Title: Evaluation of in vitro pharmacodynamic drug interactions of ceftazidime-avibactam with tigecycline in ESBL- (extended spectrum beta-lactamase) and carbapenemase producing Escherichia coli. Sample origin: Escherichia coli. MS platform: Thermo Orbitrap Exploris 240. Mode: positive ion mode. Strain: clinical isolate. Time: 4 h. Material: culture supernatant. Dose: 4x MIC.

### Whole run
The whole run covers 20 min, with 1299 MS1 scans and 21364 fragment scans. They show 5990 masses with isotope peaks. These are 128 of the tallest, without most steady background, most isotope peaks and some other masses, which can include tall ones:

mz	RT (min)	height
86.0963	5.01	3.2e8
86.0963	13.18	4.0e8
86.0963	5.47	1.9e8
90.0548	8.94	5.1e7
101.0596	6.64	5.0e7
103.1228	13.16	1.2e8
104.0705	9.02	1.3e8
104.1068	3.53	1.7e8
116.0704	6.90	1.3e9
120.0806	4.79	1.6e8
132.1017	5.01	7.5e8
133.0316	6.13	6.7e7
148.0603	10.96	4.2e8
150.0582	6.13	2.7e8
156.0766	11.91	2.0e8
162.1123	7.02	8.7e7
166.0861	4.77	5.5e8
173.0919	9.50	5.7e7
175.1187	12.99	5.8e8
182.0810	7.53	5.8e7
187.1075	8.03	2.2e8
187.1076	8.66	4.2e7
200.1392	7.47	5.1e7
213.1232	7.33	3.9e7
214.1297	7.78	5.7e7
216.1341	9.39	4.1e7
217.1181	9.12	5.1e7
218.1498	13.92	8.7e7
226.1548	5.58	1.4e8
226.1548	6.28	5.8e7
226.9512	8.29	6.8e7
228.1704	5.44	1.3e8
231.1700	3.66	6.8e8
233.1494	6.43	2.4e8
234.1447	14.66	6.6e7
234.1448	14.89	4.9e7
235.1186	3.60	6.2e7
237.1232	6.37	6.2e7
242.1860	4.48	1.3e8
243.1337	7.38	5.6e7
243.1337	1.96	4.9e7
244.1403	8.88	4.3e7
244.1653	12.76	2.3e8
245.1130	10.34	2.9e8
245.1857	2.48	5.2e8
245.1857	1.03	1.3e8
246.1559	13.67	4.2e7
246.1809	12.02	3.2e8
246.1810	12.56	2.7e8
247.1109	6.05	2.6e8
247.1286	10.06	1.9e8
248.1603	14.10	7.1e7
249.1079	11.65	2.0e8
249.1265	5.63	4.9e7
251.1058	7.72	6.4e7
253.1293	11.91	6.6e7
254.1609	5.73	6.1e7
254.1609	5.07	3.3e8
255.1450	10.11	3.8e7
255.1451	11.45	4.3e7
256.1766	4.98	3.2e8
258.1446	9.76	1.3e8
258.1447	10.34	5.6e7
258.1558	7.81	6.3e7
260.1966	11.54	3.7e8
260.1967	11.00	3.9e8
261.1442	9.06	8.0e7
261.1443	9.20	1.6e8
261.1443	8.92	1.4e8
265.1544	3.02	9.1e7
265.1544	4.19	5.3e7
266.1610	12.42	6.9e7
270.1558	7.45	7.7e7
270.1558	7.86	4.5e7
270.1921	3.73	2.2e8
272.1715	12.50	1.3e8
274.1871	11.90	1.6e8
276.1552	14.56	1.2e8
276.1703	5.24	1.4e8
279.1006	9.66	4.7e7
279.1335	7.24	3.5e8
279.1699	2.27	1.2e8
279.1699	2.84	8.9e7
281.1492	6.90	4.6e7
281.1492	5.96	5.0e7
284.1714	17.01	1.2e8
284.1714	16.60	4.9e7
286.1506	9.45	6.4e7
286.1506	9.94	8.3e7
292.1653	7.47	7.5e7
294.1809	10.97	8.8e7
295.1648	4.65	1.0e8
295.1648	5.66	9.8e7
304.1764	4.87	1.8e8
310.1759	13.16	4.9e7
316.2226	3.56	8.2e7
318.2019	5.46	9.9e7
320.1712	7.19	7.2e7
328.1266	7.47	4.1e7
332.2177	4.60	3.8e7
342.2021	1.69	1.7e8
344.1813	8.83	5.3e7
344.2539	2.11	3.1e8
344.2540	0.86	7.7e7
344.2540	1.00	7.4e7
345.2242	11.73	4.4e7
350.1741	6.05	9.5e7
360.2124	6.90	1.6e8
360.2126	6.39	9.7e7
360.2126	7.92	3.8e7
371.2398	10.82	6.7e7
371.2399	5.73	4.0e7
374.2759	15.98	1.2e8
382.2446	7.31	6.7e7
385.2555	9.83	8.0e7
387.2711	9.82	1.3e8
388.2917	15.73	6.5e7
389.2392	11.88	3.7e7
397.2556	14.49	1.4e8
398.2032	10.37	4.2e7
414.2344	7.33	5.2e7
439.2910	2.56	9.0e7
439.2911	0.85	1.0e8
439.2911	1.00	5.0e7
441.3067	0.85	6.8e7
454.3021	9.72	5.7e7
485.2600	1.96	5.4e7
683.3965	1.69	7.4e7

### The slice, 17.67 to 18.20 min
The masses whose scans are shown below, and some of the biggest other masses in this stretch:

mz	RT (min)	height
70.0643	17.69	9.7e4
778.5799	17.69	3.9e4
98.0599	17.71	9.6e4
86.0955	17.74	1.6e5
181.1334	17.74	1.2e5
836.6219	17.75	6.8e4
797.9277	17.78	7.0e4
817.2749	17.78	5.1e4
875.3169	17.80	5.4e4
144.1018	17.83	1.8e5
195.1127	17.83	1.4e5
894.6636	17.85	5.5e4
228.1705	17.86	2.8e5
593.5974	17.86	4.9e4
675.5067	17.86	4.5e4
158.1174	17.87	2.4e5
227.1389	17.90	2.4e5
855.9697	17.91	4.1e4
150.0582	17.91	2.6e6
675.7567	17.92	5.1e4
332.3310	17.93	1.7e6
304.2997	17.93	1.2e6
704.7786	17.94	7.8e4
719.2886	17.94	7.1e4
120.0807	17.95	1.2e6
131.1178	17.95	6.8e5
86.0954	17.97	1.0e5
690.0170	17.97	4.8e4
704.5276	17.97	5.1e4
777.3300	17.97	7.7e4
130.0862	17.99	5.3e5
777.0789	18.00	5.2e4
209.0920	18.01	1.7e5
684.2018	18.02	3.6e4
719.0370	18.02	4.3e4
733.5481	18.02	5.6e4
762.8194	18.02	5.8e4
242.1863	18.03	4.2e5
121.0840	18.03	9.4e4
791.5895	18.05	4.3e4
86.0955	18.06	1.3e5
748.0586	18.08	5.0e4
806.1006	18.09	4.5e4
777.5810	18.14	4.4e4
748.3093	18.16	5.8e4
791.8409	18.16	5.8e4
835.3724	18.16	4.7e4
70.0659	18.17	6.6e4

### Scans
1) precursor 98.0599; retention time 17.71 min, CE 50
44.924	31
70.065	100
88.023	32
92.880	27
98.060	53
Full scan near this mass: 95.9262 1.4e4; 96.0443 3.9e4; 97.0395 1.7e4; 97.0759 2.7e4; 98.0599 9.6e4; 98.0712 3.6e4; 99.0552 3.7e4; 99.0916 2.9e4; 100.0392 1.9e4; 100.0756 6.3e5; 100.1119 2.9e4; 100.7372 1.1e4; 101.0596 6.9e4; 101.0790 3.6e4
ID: Composition C5H8NO+; not identified further.
Annotated peaks: m/z 98.060 C5H8NO+ (precursor) | m/z 70.065 C4H8N+ loss of CO
Structure candidates for C5H9NO2 [M+H-H2O]+, most likely first: Proline, O=C(O)C1CCCN1, p=14% | not listed, p=86%

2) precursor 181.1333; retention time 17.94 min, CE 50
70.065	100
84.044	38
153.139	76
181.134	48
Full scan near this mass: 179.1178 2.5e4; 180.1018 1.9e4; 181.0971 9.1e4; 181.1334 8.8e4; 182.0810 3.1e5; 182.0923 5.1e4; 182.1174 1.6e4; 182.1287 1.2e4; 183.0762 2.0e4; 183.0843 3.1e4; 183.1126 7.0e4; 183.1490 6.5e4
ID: Composition C10H17N2O+; not identified further.
Annotated peaks: m/z 181.134 C10H17N2O+ (precursor) | m/z 153.139 C9H17N2+ loss of CO | m/z 84.044 C4H6NO+ loss of C6H11N | m/z 70.065 C4H8N+

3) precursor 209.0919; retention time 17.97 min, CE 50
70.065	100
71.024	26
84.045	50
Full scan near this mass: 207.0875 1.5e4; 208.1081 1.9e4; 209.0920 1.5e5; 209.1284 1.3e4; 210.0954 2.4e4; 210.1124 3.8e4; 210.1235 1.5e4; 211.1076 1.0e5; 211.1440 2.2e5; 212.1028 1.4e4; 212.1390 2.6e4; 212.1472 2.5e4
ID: Composition C10H13N2O3+; not identified further. Likely class: Carboxylic acids and derivatives.
Annotated peaks: m/z 84.045 C4H6NO+ | m/z 71.024 C2H3N2O+ | m/z 70.065 C4H8N+

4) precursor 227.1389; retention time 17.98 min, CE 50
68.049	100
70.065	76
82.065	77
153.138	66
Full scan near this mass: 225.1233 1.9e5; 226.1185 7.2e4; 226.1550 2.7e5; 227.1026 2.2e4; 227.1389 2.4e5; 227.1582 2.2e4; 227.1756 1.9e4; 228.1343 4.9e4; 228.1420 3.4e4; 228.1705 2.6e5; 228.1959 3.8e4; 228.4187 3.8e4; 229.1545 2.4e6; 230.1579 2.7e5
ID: C11H19N2O3+; most likely C11H18N2O3 as [M+H]+. No structure assigned. Likely class: Carboxylic acids and derivatives.
Annotated peaks: m/z 153.138 C9H17N2+ loss of C2H2O3 | m/z 82.065 C5H8N+ | m/z 70.065 C4H8N+ | m/z 68.049 C4H6N+

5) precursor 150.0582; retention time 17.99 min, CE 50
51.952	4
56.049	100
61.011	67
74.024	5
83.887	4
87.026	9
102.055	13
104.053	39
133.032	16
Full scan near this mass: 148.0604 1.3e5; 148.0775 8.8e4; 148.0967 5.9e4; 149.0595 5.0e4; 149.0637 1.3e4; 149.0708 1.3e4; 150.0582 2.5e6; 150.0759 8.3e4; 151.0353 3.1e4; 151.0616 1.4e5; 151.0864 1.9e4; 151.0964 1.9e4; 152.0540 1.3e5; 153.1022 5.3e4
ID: Level 2: Methionine | C5H11NO2S | [M+H]+ | CSCCC(N)C(=O)O. Compound class: Organic acids and derivatives > Carboxylic acids and derivatives.
Annotated peaks: m/z 133.032 C5H9O2S+ loss of NH3 | m/z 104.053 C4H10NS+ loss of CH2O2 | m/z 102.055 C4H8NO2+ loss of CH4S | m/z 87.026 C4H7S+ loss of CH5NO2 | m/z 74.024 C2H4NO2+ loss of C3H8S | m/z 61.011 C2H5S+ loss of C3H7NO2 | m/z 56.049 C3H6N+ loss of C2H6O2S

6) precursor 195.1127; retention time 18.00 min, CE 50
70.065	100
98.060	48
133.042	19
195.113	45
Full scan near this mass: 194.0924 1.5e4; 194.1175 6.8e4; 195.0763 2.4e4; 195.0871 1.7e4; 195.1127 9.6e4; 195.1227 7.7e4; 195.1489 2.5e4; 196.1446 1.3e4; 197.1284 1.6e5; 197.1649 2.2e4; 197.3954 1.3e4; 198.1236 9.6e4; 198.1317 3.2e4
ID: C10H15N2O2+; most likely C10H14N2O2 as [M+H]+. No structure assigned.
Annotated peaks: m/z 195.113 C10H15N2O2+ (precursor) | m/z 98.060 C5H8NO+ loss of C5H7NO | m/z 70.065 C4H8N+
Structure candidates for C10H14N2O2 [M+H]+, most likely first: O=C1C2CCCN2C(=O)C2CCCN12, p=37% | not listed, p=63%

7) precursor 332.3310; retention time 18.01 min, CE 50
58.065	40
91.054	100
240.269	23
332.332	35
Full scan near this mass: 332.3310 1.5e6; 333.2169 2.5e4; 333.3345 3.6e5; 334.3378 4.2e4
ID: [M]+ of C23H42N: Benzyl-dimethyl-tetradecylammonium, CCCCCCCCCCCCCC[N+](C)(C)Cc1ccccc1, or an isomer much like it. Likely class: Benzene and substituted derivatives.
Annotated peaks: m/z 332.332 C23H42N+ (precursor) | m/z 240.269 C16H34N+ loss of C7H8 | m/z 91.054 C7H7+ | m/z 58.065 C3H8N+

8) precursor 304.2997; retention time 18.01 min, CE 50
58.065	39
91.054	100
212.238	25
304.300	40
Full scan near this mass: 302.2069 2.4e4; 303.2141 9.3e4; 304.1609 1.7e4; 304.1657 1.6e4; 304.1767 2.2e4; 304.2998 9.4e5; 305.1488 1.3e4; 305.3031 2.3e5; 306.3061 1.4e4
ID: Composition C21H38N+; not identified further. Likely class: Benzene and substituted derivatives.
Annotated peaks: m/z 304.300 C21H38N+ (precursor) | m/z 212.238 C14H30N+ loss of C7H8 | m/z 91.054 C7H7+ | m/z 58.065 C3H8N+

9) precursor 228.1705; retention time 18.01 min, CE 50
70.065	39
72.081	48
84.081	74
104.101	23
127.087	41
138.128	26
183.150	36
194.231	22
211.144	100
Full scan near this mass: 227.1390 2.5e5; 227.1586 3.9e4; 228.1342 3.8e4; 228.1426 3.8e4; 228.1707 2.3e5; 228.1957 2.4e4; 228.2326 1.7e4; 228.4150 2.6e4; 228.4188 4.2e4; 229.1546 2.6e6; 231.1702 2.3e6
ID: Composition C11H22N3O2+; not identified further.
Annotated peaks: m/z 211.144 C11H19N2O2+ loss of NH3 | m/z 138.128 C9H16N+ loss of C2H6N2O2 | m/z 127.087 C6H11N2O+ | m/z 84.081 C5H10N+ | m/z 72.081 C4H10N+ | m/z 70.065 C4H8N+

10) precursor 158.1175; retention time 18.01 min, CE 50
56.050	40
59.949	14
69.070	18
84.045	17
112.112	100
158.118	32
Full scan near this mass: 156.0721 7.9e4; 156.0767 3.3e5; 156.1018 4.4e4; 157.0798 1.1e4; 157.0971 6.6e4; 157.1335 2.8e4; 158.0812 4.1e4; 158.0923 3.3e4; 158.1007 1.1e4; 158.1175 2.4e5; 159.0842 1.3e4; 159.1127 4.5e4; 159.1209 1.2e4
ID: C8H16NO2+; most likely C8H15NO2 as [M+H]+. No structure assigned. Likely class: Carboxylic acids and derivatives.
Annotated peaks: m/z 158.118 C8H16NO2+ (precursor) | m/z 112.112 C7H14N+ loss of CH2O2 | m/z 84.045 C4H6NO+ loss of C4H10O | m/z 69.070 C5H9+ loss of C3H7NO2 | m/z 56.050 C3H6N+
Structure candidates for C8H15NO2 [M+H]+, most likely first: azocane-2-carboxylic acid, O=C(O)C1CCCCCCN1, p=37% | not listed, p=63%

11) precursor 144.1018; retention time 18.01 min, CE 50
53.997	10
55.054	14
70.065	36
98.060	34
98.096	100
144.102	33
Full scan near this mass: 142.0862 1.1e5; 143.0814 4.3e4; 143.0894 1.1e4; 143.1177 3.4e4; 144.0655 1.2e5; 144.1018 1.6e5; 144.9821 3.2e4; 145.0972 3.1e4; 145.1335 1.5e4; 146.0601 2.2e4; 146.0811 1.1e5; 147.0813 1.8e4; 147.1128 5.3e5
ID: Composition C7H14NO2+; not identified further.
Annotated peaks: m/z 144.102 C7H14NO2+ (precursor) | m/z 98.096 C6H12N+ loss of CH2O2 | m/z 98.060 C5H8NO+ loss of C2H6O | m/z 70.065 C4H8N+ loss of C3H6O2 | m/z 55.054 C4H7+ loss of C3H7NO2 | m/z 53.997 C2NO+

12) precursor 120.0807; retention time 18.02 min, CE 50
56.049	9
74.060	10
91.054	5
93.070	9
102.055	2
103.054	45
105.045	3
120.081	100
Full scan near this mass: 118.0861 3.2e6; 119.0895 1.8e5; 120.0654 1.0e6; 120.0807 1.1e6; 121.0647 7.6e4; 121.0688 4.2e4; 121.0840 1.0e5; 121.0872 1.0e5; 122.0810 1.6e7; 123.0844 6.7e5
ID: Composition C8H10N+; not identified further. May be an in-source fragment.
Annotated peaks: m/z 120.081 C8H10N+ (precursor) | m/z 103.054 C8H7+ loss of NH3 | m/z 93.070 C7H9+ loss of HCN | m/z 91.054 C7H7+ loss of CH3N | m/z 56.049 C3H6N+ loss of C5H4

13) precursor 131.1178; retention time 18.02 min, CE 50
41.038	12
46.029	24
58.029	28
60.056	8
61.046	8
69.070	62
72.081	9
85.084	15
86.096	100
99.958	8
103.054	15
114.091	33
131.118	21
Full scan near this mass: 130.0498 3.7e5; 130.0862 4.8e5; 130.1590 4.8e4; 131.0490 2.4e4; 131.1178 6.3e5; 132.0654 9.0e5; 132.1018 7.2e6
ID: C6H15N2O+; most likely C6H14N2O as [M+H]+. No structure assigned. Likely class: Carboxylic acids and derivatives.
Annotated peaks: m/z 131.118 C6H15N2O+ (precursor) | m/z 114.091 C6H12NO+ loss of NH3 | m/z 86.096 C5H12N+ loss of CH3NO | m/z 72.081 C4H10N+ loss of C2H5NO | m/z 69.070 C5H9+ loss of CH6N2O | m/z 58.029 C2H4NO+ loss of C4H11N | m/z 46.029 CH4NO+ loss of C5H11N | m/z 41.038 C3H5+ loss of C3H10N2O
Structure candidates for C6H14N2O [M+H]+, most likely first: N-(5-aminopentyl)formamide, NCCCCCNC=O, p=45% | not listed, p=55%

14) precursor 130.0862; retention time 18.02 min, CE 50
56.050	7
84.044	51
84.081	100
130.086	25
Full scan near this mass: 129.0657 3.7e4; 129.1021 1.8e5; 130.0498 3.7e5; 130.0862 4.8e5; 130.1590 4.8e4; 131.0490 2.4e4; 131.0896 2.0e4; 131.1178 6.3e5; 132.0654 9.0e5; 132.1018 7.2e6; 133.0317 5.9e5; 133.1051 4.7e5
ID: Composition C6H12NO2+; not identified further. Likely class: Carboxylic acids and derivatives.
Annotated peaks: m/z 130.086 C6H12NO2+ (precursor) | m/z 84.081 C5H10N+ loss of CH2O2 | m/z 84.044 C4H6NO+ loss of C2H6O | m/z 56.050 C3H6N+ loss of C3H6O2

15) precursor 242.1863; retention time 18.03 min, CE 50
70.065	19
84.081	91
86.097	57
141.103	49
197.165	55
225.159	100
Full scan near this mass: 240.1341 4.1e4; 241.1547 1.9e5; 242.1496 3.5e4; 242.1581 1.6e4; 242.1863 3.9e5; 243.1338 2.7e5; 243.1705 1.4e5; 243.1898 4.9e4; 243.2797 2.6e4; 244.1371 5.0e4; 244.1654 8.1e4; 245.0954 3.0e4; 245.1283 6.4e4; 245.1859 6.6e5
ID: C12H24N3O2+; most likely C12H23N3O2 as [M+H]+. No structure assigned.
Annotated peaks: m/z 225.159 C12H21N2O2+ loss of NH3 | m/z 197.165 C11H21N2O+ loss of CH3NO | m/z 141.103 C7H13N2O+ | m/z 86.097 C5H12N+ | m/z 84.081 C5H10N+ | m/z 70.065 C4H8N+
Structure candidates for C12H23N3O2 [M+H]+, most likely first: 3-(4-aminobutyl)-6-(2-methylpropyl)piperazine-2,5-dione, CC(C)CC1NC(=O)C(CCCCN)NC1=O, p=29% | 3-(4-aminobutyl)-6-[(2S)-butan-2-yl]piperazine-2,5-dione, CCC(C)C1NC(=O)C(CCCCN)NC1=O (in silico), p=10% | not listed, p=61%

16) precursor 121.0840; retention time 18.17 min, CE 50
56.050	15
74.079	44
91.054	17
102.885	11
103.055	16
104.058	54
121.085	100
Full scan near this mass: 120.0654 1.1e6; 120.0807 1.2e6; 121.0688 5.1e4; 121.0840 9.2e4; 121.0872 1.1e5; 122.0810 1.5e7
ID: Composition C8H10N+; not identified further. What was isolated is the M+1 isotope of that ion. The spectrum may be mixed.

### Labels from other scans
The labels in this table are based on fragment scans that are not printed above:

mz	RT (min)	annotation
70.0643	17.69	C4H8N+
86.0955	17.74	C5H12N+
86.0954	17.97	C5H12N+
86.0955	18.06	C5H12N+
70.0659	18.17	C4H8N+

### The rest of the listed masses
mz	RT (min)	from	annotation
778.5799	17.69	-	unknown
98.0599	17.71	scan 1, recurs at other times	C5H8NO+ (perhaps background, or a peak's tail)
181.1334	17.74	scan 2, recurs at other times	C10H17N2O+ (perhaps background, or a peak's tail)
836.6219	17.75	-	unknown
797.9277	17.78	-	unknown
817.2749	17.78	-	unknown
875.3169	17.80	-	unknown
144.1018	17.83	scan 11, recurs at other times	C7H14NO2+ (perhaps background, or a peak's tail)
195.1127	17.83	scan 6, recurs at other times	probably C10H14N2O2 [M+H]+ (perhaps background, or a peak's tail)
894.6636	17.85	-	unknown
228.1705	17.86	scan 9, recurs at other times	C11H22N3O2+ (perhaps background, or a peak's tail)
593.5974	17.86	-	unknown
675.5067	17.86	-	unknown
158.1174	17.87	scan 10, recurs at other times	probably C8H15NO2 [M+H]+ (perhaps background, or a peak's tail)
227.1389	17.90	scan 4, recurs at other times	probably C11H18N2O3 [M+H]+ (perhaps background, or a peak's tail)
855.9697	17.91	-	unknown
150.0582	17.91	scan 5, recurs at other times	putatively Methionine, C5H11NO2S [M+H]+ (perhaps background, or a peak's tail)
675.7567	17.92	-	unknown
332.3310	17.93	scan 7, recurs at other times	Benzyl-dimethyl-tetradecylammonium or an isomer, C23H42N [M]+, usually a lab contaminant (perhaps background, or a peak's tail)
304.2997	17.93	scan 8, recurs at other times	C21H38N+ (perhaps background, or a peak's tail)
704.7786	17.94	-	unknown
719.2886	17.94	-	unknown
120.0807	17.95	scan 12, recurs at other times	C8H10N+ (perhaps background, or a peak's tail)
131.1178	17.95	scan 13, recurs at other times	probably C6H14N2O [M+H]+ (perhaps background, or a peak's tail)
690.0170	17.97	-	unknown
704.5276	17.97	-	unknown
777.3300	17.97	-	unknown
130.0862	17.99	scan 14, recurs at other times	C6H12NO2+ (perhaps background, or a peak's tail)
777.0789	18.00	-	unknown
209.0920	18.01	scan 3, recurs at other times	C10H13N2O3+ (perhaps background, or a peak's tail)
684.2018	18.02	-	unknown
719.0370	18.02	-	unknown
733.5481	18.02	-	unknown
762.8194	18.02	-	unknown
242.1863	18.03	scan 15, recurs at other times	probably C12H23N3O2 [M+H]+ (perhaps background, or a peak's tail)
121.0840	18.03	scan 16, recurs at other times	perhaps an isotope peak of C8H10N+ (perhaps background, or a peak's tail)
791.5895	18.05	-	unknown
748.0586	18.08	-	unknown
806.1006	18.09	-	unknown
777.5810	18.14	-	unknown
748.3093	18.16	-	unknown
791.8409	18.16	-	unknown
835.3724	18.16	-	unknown